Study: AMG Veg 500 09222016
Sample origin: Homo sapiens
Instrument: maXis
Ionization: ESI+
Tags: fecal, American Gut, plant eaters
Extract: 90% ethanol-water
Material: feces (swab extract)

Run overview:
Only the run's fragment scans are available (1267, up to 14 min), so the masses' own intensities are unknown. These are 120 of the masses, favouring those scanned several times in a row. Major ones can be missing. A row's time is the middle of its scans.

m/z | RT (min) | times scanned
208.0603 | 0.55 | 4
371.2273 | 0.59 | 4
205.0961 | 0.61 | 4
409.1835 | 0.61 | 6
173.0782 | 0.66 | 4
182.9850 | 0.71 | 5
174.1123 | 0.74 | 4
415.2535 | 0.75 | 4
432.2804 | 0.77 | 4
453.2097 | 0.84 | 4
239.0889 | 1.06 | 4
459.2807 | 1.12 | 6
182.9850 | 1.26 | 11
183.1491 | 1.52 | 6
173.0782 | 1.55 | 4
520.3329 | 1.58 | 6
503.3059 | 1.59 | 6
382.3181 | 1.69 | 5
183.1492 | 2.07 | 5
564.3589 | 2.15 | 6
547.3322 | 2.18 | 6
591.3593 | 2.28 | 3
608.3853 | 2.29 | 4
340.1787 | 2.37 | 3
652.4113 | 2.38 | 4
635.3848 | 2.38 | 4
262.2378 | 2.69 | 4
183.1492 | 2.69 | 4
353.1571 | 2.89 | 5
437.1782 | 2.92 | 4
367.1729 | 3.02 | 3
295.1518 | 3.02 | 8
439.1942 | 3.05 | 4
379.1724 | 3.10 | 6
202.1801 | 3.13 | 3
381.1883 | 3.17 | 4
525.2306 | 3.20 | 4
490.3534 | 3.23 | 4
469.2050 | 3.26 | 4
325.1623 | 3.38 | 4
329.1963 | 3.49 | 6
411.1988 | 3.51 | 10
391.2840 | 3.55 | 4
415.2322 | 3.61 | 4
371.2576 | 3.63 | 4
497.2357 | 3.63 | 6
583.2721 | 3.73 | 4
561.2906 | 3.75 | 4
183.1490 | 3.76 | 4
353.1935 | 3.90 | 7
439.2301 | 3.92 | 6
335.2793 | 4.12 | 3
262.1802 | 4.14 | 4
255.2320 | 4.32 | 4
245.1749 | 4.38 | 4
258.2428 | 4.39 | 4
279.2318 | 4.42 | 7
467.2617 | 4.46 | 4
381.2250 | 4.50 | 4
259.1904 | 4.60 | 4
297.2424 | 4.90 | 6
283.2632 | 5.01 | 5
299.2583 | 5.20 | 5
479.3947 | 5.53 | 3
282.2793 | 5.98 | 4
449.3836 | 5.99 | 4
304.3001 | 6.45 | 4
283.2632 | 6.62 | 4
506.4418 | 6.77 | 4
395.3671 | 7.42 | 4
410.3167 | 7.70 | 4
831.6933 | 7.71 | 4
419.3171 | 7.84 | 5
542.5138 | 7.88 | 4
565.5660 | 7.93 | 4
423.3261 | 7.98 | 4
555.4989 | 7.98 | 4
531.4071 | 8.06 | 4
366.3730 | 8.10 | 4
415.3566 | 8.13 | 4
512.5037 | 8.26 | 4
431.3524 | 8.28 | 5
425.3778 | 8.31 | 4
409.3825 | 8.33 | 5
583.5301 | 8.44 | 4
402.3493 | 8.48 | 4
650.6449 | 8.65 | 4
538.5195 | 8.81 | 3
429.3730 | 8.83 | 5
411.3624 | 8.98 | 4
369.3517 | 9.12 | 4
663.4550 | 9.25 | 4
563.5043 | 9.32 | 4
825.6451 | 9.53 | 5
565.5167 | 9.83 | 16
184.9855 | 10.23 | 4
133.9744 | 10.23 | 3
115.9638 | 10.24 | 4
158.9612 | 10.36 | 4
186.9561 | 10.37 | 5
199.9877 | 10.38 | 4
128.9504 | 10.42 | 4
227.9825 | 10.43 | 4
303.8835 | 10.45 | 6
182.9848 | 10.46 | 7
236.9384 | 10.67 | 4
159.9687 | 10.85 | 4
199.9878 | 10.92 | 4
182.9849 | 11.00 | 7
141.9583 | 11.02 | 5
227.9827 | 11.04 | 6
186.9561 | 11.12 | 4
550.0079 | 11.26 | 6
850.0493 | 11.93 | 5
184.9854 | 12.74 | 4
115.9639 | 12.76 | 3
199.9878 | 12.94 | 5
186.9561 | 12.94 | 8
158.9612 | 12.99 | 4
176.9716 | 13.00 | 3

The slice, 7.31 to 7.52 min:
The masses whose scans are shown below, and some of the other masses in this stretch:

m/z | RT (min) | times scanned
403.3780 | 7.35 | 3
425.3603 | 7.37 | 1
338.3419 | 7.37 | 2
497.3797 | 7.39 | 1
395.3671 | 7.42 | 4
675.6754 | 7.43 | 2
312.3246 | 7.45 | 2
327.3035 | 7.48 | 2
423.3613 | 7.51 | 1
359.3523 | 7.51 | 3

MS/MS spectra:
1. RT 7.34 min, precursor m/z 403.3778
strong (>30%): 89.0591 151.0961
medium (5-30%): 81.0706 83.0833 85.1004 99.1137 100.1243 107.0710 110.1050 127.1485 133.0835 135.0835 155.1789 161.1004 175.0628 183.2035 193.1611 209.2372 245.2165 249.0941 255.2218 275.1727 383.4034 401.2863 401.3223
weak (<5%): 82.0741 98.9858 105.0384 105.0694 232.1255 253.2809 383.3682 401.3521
Likely formula C24H50O4 ([M+H]+, ion C24H51O4+). This scan alone may not settle the call.
Annotated peaks: 81.0706 C6H9+ | 85.1004 C6H13+ | 107.0710 C4H11O3+ | 127.1485 C9H19+ | 151.0961 C6H15O4+ | 155.1789 C11H23+
Ranked candidates for C24H50O4 [M+H]+: 2-[2-(2-octadecoxyethoxy)ethoxy]ethanol, CCCCCCCCCCCCCCCCCCOCCOCCOCCO: 0.32 | something else: 0.68

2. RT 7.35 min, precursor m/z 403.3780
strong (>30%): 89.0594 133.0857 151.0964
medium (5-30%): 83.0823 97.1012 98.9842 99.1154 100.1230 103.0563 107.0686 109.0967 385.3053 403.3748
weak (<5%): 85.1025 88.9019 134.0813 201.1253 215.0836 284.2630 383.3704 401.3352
Likely formula C24H50O4 ([M+H]+, ion C24H51O4+). This scan alone may not settle the call.
Annotated peaks: 97.1012 C7H13+ | 151.0964 C6H15O4+ | 403.3748 precursor
Ranked candidates for C24H50O4 [M+H]+: 2-[2-(2-octadecoxyethoxy)ethoxy]ethanol, CCCCCCCCCCCCCCCCCCOCCOCCOCCO: 0.32 | something else: 0.68

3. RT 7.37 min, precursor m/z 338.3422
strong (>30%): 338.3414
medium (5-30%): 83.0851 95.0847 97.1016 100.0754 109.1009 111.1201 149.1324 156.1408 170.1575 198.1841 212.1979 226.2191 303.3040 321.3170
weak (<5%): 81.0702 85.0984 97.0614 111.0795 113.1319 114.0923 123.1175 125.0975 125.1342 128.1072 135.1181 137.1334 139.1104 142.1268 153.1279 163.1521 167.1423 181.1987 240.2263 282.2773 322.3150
Composition C22H44NO+; not identified further. This scan alone may not settle the call.

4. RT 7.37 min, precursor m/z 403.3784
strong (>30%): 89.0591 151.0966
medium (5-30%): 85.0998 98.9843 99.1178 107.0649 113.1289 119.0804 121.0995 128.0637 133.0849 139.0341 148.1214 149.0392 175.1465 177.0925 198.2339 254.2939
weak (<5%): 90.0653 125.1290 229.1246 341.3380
Likely formula C24H50O4 ([M+H]+, ion C24H51O4+). This scan alone may not settle the call.
Annotated peaks: 151.0966 C6H15O4+
Ranked candidates for C24H50O4 [M+H]+: 2-[2-(2-octadecoxyethoxy)ethoxy]ethanol, CCCCCCCCCCCCCCCCCCOCCOCCOCCO: 0.32 | something else: 0.68

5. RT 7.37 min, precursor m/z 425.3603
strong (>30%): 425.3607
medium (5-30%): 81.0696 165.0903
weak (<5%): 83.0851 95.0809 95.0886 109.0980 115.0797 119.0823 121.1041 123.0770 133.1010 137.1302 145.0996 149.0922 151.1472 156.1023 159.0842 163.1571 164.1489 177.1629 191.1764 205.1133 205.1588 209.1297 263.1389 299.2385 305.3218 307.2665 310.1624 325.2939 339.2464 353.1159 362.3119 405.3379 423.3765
Appears at about the same time as scan 1, and together they fit one molecule, C24H50O4, as [M+H]+ there and [M+Na]+ here. That would make the ion C24H50NaO4+.

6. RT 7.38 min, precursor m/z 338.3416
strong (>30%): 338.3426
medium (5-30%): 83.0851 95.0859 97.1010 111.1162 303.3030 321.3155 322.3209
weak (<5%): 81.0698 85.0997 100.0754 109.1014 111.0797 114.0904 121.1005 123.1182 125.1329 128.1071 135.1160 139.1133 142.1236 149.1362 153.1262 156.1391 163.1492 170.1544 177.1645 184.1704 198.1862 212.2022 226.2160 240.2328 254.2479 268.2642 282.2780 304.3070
Tentatively the lipid FA 22:1 amide (C22H43NO, [M+H]+).
Annotated peaks: 81.0698 C6H9+ | 83.0851 C6H11+ | 95.0859 C7H11+ | 97.1010 C7H13+ | 100.0754 C5H10NO+ | 109.1014 C8H13+ | 111.0797 C7H11O+ | 111.1162 C8H15+ | 114.0904 C6H12NO+ | 121.1005 C9H13+ | 125.1329 C9H17+ | 128.1071 C7H14NO+ | 135.1160 C10H15+ | 170.1544 C10H20NO+ | 177.1645 C13H21+ | 226.2160 C14H28NO+ | 240.2328 C15H30NO+ (loss of C7H14) | 254.2479 C16H32NO+ (loss of C6H12) | 268.2642 C17H34NO+ (loss of C5H10) | 282.2780 C18H36NO+ (loss of C4H8) | 303.3030 C22H39+ (loss of H2O + NH3) | 321.3155 C22H41O+ (loss of NH3) | 338.3426 precursor

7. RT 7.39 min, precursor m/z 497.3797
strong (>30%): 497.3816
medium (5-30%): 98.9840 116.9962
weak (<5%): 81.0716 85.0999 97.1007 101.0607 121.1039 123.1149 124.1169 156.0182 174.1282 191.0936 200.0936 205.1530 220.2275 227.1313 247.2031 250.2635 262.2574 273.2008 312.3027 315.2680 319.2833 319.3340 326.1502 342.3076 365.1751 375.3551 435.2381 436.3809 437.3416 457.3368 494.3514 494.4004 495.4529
Low-mass fragments fit 174.1282 C12H16N+, 97.1007 C7H13+. No confident formula. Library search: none.

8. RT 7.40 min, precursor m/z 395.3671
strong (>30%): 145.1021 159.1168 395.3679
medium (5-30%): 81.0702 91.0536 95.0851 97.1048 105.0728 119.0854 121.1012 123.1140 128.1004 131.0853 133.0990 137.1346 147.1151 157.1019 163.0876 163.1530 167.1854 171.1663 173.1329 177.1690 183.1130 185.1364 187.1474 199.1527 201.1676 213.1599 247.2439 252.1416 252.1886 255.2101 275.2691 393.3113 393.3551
Tentative composition C29H47+. This scan alone may not settle the call.

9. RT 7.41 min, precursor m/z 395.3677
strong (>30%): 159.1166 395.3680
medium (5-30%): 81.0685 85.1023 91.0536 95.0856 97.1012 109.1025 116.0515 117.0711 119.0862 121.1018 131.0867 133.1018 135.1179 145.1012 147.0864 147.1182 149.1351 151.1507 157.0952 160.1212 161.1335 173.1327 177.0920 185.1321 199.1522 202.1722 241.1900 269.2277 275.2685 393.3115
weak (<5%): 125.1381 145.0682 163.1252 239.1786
Tentative composition C29H47+.

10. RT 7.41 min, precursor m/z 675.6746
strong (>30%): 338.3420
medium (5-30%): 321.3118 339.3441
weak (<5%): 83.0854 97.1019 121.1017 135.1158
Appears at about the same time as scan 6, and together they fit one molecule, C22H43NO, as [M+H]+ there and [2M+H]+ here. Tentatively the lipid FA 22:1 amide (C22H43NO, [2M+H]+). This ion alone may not settle the call.
Annotated peaks: 97.1019 C7H13+ | 338.3420 C22H44NO+

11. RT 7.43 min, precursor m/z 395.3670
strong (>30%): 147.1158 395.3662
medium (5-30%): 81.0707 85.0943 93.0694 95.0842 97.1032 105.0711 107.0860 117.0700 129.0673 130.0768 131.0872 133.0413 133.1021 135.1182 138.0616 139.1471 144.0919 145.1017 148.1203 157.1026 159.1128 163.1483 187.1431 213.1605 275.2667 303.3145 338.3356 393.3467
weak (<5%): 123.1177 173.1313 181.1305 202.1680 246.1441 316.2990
Composition C29H47+; not identified further.

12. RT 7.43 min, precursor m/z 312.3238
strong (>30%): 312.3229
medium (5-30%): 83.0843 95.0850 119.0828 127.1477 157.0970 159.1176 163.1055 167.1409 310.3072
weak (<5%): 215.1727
Low-mass fragments fit 127.1477 C9H19+, 95.0850 C7H11+. No confident formula. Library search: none.

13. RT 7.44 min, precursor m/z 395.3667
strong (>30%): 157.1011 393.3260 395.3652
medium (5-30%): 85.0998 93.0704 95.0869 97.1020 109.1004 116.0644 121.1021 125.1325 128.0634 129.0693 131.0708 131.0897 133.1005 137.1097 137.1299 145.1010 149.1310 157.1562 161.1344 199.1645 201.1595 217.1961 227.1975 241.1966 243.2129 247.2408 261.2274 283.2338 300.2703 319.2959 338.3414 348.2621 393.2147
Tentative composition C29H47+. This scan alone may not settle the call.

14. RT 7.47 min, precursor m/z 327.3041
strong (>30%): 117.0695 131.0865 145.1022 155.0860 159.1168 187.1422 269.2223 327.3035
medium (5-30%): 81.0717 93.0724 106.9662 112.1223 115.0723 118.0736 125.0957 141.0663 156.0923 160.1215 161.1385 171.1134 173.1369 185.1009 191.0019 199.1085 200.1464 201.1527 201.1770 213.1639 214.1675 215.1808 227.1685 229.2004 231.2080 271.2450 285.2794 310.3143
Low-mass fragments fit 159.1168 C12H15+, 117.0695 C9H9+. No confident formula. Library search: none.

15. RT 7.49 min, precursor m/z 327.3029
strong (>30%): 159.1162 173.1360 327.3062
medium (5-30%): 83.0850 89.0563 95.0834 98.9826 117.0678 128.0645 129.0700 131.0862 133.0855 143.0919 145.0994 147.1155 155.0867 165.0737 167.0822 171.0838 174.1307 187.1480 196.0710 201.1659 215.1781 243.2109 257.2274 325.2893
Low-mass fragments fit 159.1162 C12H15+, 83.0850 C6H11+. No confident formula. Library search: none.

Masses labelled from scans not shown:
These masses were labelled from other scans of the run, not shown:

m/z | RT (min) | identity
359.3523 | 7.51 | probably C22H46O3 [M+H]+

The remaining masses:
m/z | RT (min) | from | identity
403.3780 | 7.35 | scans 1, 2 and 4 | probably C24H50O4 [M+H]+
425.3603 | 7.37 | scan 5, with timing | probably [M+Na]+ of the molecule that gives 403.3780 (C24H50O4)
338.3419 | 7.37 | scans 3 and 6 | tentatively FA 22:1 amide, C22H43NO [M+H]+, usually a lab contaminant
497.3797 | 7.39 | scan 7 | unassigned
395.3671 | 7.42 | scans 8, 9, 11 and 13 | tentatively C29H47+
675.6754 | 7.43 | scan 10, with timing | probably [2M+H]+ of the molecule that gives 338.3419 (tentatively FA 22:1 amide), usually a lab contaminant
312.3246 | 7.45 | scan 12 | unassigned
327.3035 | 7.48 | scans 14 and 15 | unassigned
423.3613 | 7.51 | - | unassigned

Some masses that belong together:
- At 7.35 min, 2 masses probably come from one molecule, C24H50O4: 403.3780 [M+H]+ and 425.3603 [M+Na]+.
- At 7.37 min, 2 masses probably come from one molecule, tentatively FA 22:1 amide (C22H43NO), usually a lab contaminant: 338.3419 [M+H]+ and 675.6754 [2M+H]+.